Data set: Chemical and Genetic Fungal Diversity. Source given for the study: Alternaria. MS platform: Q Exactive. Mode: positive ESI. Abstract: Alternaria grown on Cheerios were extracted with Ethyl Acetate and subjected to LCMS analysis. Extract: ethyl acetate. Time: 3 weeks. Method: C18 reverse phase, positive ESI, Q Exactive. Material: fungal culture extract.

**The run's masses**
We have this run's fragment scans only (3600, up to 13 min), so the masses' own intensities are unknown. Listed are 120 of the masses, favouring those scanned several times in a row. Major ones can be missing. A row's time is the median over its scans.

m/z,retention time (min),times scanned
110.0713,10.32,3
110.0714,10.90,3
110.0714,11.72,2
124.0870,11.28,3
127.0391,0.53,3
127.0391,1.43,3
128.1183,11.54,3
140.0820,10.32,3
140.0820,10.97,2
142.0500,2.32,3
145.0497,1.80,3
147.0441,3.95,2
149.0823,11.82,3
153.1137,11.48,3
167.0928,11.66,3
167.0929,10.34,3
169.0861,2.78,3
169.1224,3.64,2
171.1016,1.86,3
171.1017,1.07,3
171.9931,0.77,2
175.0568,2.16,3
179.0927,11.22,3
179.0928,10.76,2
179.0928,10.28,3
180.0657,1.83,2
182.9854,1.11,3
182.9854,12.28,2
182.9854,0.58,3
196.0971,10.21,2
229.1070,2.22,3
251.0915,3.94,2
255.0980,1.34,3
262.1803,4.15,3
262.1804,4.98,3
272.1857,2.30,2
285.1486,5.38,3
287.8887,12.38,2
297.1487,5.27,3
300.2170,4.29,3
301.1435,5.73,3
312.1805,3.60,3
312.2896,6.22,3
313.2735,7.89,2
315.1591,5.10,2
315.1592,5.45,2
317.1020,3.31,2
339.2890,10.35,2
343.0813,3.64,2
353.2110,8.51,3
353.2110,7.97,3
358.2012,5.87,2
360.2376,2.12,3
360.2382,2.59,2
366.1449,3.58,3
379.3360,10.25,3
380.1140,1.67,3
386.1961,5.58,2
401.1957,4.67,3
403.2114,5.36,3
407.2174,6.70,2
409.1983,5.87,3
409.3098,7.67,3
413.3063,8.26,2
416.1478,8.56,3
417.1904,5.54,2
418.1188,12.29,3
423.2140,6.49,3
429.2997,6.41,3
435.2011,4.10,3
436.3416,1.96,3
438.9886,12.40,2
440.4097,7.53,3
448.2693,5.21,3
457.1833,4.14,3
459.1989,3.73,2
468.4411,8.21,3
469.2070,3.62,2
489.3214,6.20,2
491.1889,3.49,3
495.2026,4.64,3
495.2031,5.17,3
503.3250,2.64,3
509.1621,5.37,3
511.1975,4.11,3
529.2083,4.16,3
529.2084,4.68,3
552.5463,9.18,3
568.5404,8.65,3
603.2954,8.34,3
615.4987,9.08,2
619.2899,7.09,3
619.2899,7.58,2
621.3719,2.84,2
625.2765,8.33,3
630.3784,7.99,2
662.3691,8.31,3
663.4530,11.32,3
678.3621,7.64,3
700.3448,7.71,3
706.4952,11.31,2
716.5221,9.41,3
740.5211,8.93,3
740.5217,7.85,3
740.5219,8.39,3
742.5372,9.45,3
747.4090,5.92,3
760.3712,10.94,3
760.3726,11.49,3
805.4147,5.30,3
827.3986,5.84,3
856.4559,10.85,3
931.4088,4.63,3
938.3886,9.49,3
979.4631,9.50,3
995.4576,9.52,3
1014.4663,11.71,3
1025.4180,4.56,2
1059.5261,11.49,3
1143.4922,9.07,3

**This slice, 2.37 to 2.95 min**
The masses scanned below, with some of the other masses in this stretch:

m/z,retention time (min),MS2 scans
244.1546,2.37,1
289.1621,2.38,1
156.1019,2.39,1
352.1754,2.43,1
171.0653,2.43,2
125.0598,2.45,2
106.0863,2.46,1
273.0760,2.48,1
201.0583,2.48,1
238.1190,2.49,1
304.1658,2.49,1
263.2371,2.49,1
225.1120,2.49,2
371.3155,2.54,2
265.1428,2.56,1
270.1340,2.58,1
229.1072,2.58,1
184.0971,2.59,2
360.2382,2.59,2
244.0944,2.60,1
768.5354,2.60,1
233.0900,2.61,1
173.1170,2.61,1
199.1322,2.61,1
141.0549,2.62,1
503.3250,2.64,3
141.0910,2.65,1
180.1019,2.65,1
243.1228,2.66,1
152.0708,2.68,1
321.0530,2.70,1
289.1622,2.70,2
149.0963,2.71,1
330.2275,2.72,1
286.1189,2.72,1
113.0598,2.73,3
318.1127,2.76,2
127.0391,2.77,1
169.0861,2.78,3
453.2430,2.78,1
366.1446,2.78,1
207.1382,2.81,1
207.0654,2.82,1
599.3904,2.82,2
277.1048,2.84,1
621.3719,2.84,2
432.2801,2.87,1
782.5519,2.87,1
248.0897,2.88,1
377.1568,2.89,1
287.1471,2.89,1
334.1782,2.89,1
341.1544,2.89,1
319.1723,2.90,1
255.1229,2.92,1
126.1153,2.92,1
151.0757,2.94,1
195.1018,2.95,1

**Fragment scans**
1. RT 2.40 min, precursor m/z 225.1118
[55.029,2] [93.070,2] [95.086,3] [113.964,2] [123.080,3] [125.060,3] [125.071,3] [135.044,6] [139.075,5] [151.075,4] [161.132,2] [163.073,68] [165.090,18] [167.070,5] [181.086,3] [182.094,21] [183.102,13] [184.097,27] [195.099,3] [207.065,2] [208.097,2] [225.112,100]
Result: Composition C12H17O4+; not identified further. This scan alone may not settle the call.

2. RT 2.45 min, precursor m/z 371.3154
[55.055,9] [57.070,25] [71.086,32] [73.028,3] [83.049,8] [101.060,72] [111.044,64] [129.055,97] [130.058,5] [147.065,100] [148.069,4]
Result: [M+H]+ of Di(2-ethylhexyl) adipate (C22H42O4); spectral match. CCCCC(CC)COC(=O)CCCCC(=O)OCC(CC)CCCC. Class: Lipids and lipid-like molecules / Fatty Acyls.
Assigned peaks:
- 147.065 C6H11O4+
- 129.055 C6H9O3+
- 111.044 C6H7O2+
- 101.060 C5H9O2+
- 83.049 C5H7O+
- 71.086 C5H11+
- 57.070 C4H9+
- 55.055 C4H7+

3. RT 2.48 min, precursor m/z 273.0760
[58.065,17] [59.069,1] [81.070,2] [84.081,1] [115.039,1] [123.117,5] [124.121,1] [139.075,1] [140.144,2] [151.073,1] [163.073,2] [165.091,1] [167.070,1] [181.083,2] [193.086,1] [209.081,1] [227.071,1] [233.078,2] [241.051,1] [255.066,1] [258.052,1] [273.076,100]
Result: Best ion formula, uncertain: C15H13O5+.

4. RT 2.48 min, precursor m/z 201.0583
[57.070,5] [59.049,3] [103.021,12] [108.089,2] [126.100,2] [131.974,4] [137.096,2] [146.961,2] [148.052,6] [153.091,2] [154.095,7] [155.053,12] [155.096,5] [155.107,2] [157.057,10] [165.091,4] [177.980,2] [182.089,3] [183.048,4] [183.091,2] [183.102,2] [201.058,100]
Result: Neutral losses: H2O to 183.048, CH2O2 to 155.053. Small ions: 137.096 C9H13O+, 59.049 C3H7O+, 57.070 C4H9+. No formula scored well. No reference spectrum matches.

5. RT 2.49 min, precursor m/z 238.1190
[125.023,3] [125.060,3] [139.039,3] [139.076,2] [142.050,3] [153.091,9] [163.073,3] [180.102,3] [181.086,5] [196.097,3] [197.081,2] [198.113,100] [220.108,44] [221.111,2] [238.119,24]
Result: Best ion formula, uncertain: C11H16N3O3+. This scan alone may not settle the call.
Assigned peaks:
- 238.119 precursor
- 220.108 C11H14N3O2+ loss of H2O
- 198.113 C10H16NO3+ loss of CN2
- 181.086 C10H13O3+ loss of CH3N3
- 153.091 C9H13O2+ loss of C2H3N3O

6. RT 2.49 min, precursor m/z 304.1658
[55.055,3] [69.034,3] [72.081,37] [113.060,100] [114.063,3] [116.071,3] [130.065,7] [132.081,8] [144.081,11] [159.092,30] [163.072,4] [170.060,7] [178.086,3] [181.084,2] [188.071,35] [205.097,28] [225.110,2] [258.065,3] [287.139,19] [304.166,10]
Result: [M+H]+ of C16H21N3O3; probably Val-trp, CC(C)C(N)C(=O)NC(Cc1c[nH]c2ccccc12)C(=O)O or a near isomer. Likely class: Carboxylic acids and derivatives.
Assigned peaks:
- 304.166 precursor
- 287.139 C16H19N2O3+ loss of NH3
- 205.097 C11H13N2O2+ loss of C5H9NO
- 188.071 C11H10NO2+
- 170.060 C11H8NO+
- 159.092 C10H11N2+
- 144.081 C10H10N+
- 132.081 C9H10N+
- 130.065 C9H8N+
- 113.060 C6H9O2+
- 72.081 C4H10N+

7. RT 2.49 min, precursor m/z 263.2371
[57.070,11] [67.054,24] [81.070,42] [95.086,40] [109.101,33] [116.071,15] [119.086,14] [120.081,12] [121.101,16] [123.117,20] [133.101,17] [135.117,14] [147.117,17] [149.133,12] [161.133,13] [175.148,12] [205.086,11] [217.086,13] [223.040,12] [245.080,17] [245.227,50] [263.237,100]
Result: Neutral losses: H2O to 245.227. Small ions: 161.133 C12H17+, 149.133 C11H17+, 147.117 C11H15+, 135.117 C10H15+, 133.101 C10H13+, 123.117 C9H15+, 121.101 C9H13+, 119.086 C9H11+, 109.101 C8H13+, 95.086 C7H11+, 81.070 C6H9+, 67.054 C5H7+, 57.070 C4H9+. No formula scored well. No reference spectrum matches.

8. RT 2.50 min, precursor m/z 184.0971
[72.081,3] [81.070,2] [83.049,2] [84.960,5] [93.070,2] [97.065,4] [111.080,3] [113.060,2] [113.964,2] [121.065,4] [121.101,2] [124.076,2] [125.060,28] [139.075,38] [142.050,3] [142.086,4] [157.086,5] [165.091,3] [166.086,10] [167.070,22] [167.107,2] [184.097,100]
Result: Likely formula C9H13NO3 ([M+H]+, ion C9H14NO3+).
Candidates for C9H13NO3 [M+H]+, with the chance of each:
- 15% 3-Aipta, CC(=O)C1=C(O)C(C(C)C)NC1=O
- 85% none of these
Assigned peaks:
- 184.097 precursor
- 167.070 C9H11O3+ loss of NH3
- 166.086 C9H12NO2+ loss of H2O
- 157.086 C8H13O3+ loss of HCN
- 142.086 C7H12NO2+ loss of C2H2O
- 142.050 C6H8NO3+ loss of C3H6
- 139.075 C8H11O2+ loss of CH3NO
- 125.060 C7H9O2+ loss of C2H5NO
- 124.076 C7H10NO+ loss of C2H4O2
- 121.065 C8H9O+ loss of CH5NO2
- 113.060 C6H9O2+ loss of C3H5NO
- 111.080 C7H11O+ loss of C2H3NO2
- 97.065 C6H9O+ loss of C3H5NO2
- 93.070 C7H9+ loss of C2H5NO3
- 83.049 C5H7O+
- 81.070 C6H9+
- 72.081 C4H10N+

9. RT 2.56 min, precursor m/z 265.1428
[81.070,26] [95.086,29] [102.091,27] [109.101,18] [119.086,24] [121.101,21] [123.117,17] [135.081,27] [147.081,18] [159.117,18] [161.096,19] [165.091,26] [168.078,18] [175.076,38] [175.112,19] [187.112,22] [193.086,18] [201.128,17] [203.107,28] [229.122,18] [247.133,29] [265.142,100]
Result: Likely formula C15H20O4 ([M+H]+, ion C15H21O4+).
Assigned peaks:
- 265.142 precursor
- 247.133 C15H19O3+ loss of H2O
- 229.122 C15H17O2+ loss of 2 H2O
- 203.107 C13H15O2+ loss of C2H6O2
- 201.128 C14H17O+ loss of CH2O2 + H2O
- 193.086 C11H13O3+ loss of C4H8O
- 187.112 C13H15O+ loss of C2H6O3
- 175.112 C12H15O+ loss of C3H6O3
- 175.076 C11H11O2+ loss of C4H10O2
- 168.078 C9H12O3+•
- 165.091 C10H13O2+
- 161.096 C11H13O+
- 159.117 C12H15+
- 147.081 C10H11O+
- 135.081 C9H11O+
- 123.117 C9H15+
- 121.101 C9H13+
- 119.086 C9H11+
- 109.101 C8H13+
- 95.086 C7H11+
- 81.070 C6H9+

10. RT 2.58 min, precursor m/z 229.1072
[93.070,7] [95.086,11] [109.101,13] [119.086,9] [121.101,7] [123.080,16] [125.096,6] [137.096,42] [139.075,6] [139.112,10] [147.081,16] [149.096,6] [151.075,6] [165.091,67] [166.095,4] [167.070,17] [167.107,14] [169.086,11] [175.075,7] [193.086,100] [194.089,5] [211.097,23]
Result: Composition C11H17O5+; not identified further.
Assigned peaks:
- 211.097 C11H15O4+ loss of H2O
- 193.086 C11H13O3+ loss of 2 H2O
- 175.075 C11H11O2+ loss of 3 H2O
- 169.086 C9H13O3+ loss of C2H4O2
- 167.107 C10H15O2+ loss of CH2O3
- 167.070 C9H11O3+ loss of C2H6O2
- 165.091 C10H13O2+ loss of CH2O2 + H2O
- 151.075 C9H11O2+ loss of C2H6O3
- 149.096 C10H13O+ loss of CH4O4
- 147.081 C10H11O+
- 139.112 C9H15O+ loss of C2H2O4
- 139.075 C8H11O2+ loss of C3H6O3
- 137.096 C9H13O+ loss of C2H4O4
- 125.096 C8H13O+
- 123.080 C8H11O+
- 121.101 C9H13+
- 119.086 C9H11+
- 109.101 C8H13+
- 95.086 C7H11+
- 93.070 C7H9+

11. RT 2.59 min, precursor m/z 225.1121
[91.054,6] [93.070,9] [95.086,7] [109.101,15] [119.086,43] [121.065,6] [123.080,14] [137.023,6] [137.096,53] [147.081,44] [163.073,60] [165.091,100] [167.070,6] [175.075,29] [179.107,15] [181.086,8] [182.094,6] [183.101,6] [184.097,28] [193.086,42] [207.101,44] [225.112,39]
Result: Composition C12H17O4+; not identified further.
Candidates for C12H16O4 [M+H]+, with the chance of each:
- 19% COC(=O)C1=COC2OCC3C(C)CC1C23
- 8% CC=C1C(C)OC=C(C(=O)OC)C1C(C)=O
- 5% COC(=O)C1=COC2OC(C)C3CCC1C23
- 5% COC(=O)C1=COC(C)C2C(C)CC(=O)C12
- 63% none of these
Assigned peaks:
- 225.112 precursor
- 207.101 C12H15O3+ loss of H2O
- 193.086 C11H13O3+ loss of CH4O
- 183.101 C10H15O3+ loss of C2H2O
- 181.086 C10H13O3+ loss of C2H4O
- 179.107 C11H15O2+ loss of CH2O2
- 175.075 C11H11O2+
- 167.070 C9H11O3+ loss of C3H6O
- 165.091 C10H13O2+ loss of C2H4O2
- 147.081 C10H11O+ loss of C2H6O3
- 137.096 C9H13O+ loss of C3H4O3
- 137.023 C7H5O3+ loss of C5H12O
- 123.080 C8H11O+
- 121.065 C8H9O+
- 119.086 C9H11+
- 109.101 C8H13+
- 95.086 C7H11+
- 93.070 C7H9+
- 91.054 C7H7+

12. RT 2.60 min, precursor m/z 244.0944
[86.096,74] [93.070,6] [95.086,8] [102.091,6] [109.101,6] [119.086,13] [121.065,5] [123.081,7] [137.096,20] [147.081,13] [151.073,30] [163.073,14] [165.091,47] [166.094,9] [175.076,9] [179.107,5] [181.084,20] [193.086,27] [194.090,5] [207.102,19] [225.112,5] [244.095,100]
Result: Best ion formula, uncertain: C12H15NNaO3+.
Assigned peaks:
- 244.095 precursor
- 207.102 C12H15O3+ loss of NNa
- 193.086 C11H13O3+ loss of CH2NNa
- 179.107 C11H15O2+ loss of CNNaO
- 175.076 C11H11O2+ loss of CH4NNaO
- 165.091 C10H13O2+ loss of C2H2NNaO
- 163.073 C8H12NaO2+ loss of C4H3NO
- 151.073 C7H12NaO2+ loss of C5H3NO
- 147.081 C10H11O+ loss of C2H4NNaO2
- 137.096 C9H13O+
- 123.081 C8H11O+
- 121.065 C8H9O+
- 119.086 C9H11+
- 109.101 C8H13+
- 102.091 C5H12NO+
- 95.086 C7H11+
- 93.070 C7H9+
- 86.096 C5H12N+

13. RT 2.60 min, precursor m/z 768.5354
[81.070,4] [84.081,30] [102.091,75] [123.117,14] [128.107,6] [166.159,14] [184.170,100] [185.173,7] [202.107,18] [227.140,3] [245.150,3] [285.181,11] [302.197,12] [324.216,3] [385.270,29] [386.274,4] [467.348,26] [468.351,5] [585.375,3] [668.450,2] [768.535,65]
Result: Small ions: 166.159 C11H20N+, 128.107 C7H14NO+, 123.117 C9H15+, 102.091 C5H12NO+, 84.081 C5H10N+. No formula scored well. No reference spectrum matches.

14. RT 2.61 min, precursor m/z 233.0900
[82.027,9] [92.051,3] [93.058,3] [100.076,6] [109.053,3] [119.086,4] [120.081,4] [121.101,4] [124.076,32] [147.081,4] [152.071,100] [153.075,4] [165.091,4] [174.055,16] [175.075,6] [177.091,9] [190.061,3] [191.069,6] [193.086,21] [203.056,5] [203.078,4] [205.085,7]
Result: Best ion formula, uncertain: C10H14N2NaO3+. This ion alone may not settle the call.
Assigned peaks:
- 174.055 C10H8NO2+
- 165.091 C10H13O2+ loss of HN2NaO
- 152.071 C8H10NO2+ loss of C2H4NNaO
- 147.081 C10H11O+ loss of H3N2NaO2
- 124.076 C7H10NO+
- 120.081 C8H10N+
- 119.086 C9H11+
- 100.076 C5H10NO+

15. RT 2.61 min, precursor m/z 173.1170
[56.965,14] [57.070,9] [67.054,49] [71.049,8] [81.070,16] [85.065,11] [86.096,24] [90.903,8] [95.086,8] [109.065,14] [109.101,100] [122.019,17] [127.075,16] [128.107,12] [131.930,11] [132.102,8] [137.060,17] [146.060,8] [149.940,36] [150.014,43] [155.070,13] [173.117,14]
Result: Neutral losses: C2H6O to 127.075, CH2O2 + H2O to 109.101. Small ions: 132.102 C6H14NO2+, 128.107 C7H14NO+, 127.075 C7H11O2+, 109.101 C8H13+, 95.086 C7H11+, 85.065 C5H9O+, 81.070 C6H9+, 71.049 C4H7O+, 67.054 C5H7+, 57.070 C4H9+. No formula scored well. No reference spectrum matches.

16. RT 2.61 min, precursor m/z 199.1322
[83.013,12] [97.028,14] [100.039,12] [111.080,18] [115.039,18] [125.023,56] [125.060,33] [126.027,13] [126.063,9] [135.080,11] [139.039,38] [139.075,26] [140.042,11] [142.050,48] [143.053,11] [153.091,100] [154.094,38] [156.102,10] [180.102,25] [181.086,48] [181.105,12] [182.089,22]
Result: Composition C11H19O3+; not identified further. This scan alone may not settle the call.

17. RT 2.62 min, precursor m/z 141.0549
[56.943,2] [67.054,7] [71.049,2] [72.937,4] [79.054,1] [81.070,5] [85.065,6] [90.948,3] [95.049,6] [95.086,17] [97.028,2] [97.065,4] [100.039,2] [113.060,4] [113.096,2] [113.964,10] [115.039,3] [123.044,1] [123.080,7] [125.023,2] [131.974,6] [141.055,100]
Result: Best ion formula, uncertain: C7H9O3+.

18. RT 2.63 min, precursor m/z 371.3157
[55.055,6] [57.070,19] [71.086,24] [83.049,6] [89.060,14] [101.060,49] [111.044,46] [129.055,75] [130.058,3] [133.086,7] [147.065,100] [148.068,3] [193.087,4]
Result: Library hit: Di(2-ethylhexyl) adipate; C22H42O4; [M+H]+; CCCCC(CC)COC(=O)CCCCC(=O)OCC(CC)CCCC. A positional isomer or stereoisomer could give the same spectrum. Belongs to Lipids and lipid-like molecules / Fatty Acyls.
Assigned peaks:
- 147.065 C6H11O4+
- 129.055 C6H9O3+
- 111.044 C6H7O2+
- 101.060 C5H9O2+
- 71.086 C5H11+
- 57.070 C4H9+
- 55.055 C4H7+

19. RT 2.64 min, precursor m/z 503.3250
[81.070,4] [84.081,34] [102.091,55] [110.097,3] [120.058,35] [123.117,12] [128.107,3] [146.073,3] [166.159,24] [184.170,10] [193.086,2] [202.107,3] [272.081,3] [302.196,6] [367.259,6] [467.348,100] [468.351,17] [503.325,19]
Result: Neutral losses: HCl to 467.348. Small ions: 166.159 C11H20N+, 123.117 C9H15+, 102.091 C5H12NO+, 84.081 C5H10N+. No formula scored well. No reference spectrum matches.

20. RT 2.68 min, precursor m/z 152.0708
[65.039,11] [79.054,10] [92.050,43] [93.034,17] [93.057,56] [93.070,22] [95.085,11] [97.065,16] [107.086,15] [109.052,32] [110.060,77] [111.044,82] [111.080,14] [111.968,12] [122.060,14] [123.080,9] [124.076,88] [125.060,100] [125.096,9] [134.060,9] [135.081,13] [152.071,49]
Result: Composition C8H10NO2+; not identified further.
Assigned peaks:
- 152.071 precursor
- 134.060 C8H8NO+ loss of H2O
- 125.060 C7H9O2+ loss of HCN
- 124.076 C7H10NO+ loss of CO
- 122.060 C7H8NO+ loss of CH2O
- 111.044 C6H7O2+ loss of C2H3N
- 110.060 C6H8NO+ loss of C2H2O
- 109.052 C6H7NO+•
- 97.065 C6H9O+ loss of C2HNO
- 93.070 C7H9+ loss of CHNO2
- 93.057 C6H7N+•
- 93.034 C6H5O+ loss of C2H5NO
- 92.050 C6H6N+ loss of C2H4O2
- 79.054 C6H7+ loss of C2H3NO2
- 65.039 C5H5+ loss of C3H5NO2

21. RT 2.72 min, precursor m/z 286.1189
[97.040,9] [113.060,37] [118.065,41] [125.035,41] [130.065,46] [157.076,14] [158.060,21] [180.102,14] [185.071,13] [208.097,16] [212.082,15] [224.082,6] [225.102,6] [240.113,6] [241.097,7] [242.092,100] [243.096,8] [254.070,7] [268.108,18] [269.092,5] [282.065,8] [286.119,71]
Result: Likely formula C15H15N3O3 ([M+H]+, ion C15H16N3O3+).
Candidates, with the chance of each:
- 11% CC(O)C1NC(=O)C(=Cc2c[nH]c3ccccc23)NC1=O as [M+H]+ (in silico)
- 5% CC(O)C1NC(=O)C2CC3(O)c4ccccc4NC3N2C1=O as [M+H-H2O]+
- 4% 3-(3-hydroxypropylamino)-4-(1H-indol-3-yl)pyrrole-2,5-dione, O=C1NC(=O)C(c2c[nH]c3ccccc23)=C1NCCCO as [M+H]+
- 80% none of these
Assigned peaks:
- 286.119 precursor
- 269.092 C15H13N2O3+ loss of NH3
- 268.108 C15H14N3O2+ loss of H2O
- 242.092 C13H12N3O2+ loss of C2H4O
- 241.097 C14H13N2O2+ loss of CH3NO
- 240.113 C14H14N3O+ loss of CH2O2
- 225.102 C14H13N2O+ loss of CH3NO2
- 224.082 C13H10N3O+ loss of C2H6O2
- 212.082 C12H10N3O+ loss of C3H6O2
- 208.097 C11H14NO3+ loss of C4H2N2
- 185.071 C11H9N2O+
- 158.060 C10H8NO+
- 157.076 C10H9N2+
- 130.065 C9H8N+
- 125.035 C5H5N2O2+
- 118.065 C8H8N+
- 113.060 C6H9O2+
- 97.040 C4H5N2O+

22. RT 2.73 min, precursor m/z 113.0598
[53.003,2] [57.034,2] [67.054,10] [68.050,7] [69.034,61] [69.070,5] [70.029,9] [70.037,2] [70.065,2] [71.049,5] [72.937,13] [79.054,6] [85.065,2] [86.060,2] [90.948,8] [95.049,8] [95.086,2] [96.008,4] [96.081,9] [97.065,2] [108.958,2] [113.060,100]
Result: Composition C6H9O2+; not identified further. Possibly formed in the source.
Assigned peaks:
- 113.060 precursor
- 95.049 C6H7O+ loss of H2O
- 71.049 C4H7O+ loss of C2H2O
- 69.070 C5H9+ loss of CO2
- 69.034 C4H5O+ loss of C2H4O
- 67.054 C5H7+ loss of CH2O2

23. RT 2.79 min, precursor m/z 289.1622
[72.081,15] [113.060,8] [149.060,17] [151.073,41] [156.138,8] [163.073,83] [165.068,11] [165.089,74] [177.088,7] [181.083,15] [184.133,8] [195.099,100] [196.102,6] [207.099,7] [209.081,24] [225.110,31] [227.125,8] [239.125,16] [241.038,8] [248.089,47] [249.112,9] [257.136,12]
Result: Likely formula C10H20N6O4 ([M+H]+, ion C10H21N6O4+).

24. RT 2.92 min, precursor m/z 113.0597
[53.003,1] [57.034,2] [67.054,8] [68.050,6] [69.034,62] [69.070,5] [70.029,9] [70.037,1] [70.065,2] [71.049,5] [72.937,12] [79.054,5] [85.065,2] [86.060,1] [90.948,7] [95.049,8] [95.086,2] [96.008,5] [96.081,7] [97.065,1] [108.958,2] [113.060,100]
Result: Composition C6H9O2+; not identified further.
Candidates for C6H10O3 [M+H-H2O]+, with the chance of each:
- 14% (Hydroxyethyl)methacrylate, C=C(C)C(=O)OCCO
- 86% none of these
Assigned peaks:
- 113.060 precursor
- 95.049 C6H7O+ loss of H2O
- 71.049 C4H7O+ loss of C2H2O
- 69.070 C5H9+ loss of CO2
- 69.034 C4H5O+ loss of C2H4O
- 67.054 C5H7+ loss of CH2O2

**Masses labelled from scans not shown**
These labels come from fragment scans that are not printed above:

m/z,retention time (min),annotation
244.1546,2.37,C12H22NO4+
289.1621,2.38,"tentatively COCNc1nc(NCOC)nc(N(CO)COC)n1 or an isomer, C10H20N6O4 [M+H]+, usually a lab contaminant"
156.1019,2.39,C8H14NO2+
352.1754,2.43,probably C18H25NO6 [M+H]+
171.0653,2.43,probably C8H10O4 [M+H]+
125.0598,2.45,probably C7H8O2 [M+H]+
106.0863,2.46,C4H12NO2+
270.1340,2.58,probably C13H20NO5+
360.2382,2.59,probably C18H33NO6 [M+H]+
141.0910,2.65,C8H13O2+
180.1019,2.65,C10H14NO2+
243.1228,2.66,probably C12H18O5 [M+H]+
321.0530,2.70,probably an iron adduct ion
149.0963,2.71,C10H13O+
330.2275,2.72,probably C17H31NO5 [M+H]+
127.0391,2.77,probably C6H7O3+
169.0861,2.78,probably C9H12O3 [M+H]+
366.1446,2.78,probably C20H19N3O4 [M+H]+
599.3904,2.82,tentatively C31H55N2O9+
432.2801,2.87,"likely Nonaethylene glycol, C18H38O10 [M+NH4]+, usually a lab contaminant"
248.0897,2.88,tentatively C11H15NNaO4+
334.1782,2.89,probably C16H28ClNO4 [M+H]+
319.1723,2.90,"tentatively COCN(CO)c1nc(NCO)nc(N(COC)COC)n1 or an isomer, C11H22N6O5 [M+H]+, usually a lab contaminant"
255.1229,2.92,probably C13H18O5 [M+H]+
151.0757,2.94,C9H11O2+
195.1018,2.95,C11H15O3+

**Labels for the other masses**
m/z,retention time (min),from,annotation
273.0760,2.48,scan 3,tentatively C15H13O5+
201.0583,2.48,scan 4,unknown
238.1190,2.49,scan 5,tentatively C11H16N3O3+
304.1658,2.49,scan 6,"likely Val-trp or an isomer, C16H21N3O3 [M+H]+"
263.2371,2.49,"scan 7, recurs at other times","unknown (perhaps background, or a peak's tail)"
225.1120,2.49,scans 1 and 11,probably C12H17O4+
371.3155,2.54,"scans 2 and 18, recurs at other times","putatively Di(2-ethylhexyl) adipate, C22H42O4 [M+H]+, usually a lab contaminant (perhaps background, or a peak's tail)"
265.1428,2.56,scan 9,probably C15H20O4 [M+H]+
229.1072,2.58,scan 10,C11H17O5+
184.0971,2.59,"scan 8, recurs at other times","probably C9H13NO3 [M+H]+ (perhaps background, or a peak's tail)"
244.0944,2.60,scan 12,tentatively C12H15NNaO3+
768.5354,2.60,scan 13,unknown
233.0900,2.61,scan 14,tentatively C10H14N2NaO3+
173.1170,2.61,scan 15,unknown
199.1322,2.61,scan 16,probably C11H19O3+
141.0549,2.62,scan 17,tentatively C7H9O3+
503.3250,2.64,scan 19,unknown
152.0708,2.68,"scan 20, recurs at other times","C8H10NO2+ (perhaps background, or a peak's tail)"
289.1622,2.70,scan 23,probably C10H20N6O4 [M+H]+
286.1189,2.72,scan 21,probably C15H15N3O3 [M+H]+
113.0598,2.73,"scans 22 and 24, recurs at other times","C6H9O2+ (perhaps background, or a peak's tail)"
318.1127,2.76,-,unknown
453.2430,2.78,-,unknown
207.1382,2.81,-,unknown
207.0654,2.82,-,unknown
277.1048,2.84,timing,probably [M+Na]+ of the molecule that gives 255.1229 (C13H18O5)
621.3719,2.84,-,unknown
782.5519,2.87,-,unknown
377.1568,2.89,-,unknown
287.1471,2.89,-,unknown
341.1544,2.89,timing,"probably [M+Na]+ of the molecule that gives 319.1723 (tentatively COCN(CO)c1nc(NCO)nc(N(COC)COC)n1 or an isomer), usually a lab contaminant"
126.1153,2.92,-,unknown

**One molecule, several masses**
- At 2.90 min, 2 masses probably come from one molecule, tentatively COCN(CO)c1nc(NCO)nc(N(COC)COC)n1 or an isomer (C11H22N6O5), usually a lab contaminant: 319.1723 [M+H]+ and 341.1544 [M+Na]+.
- At 2.92 min, 2 masses probably come from one molecule, C13H18O5: 255.1229 [M+H]+ and 277.1048 [M+Na]+.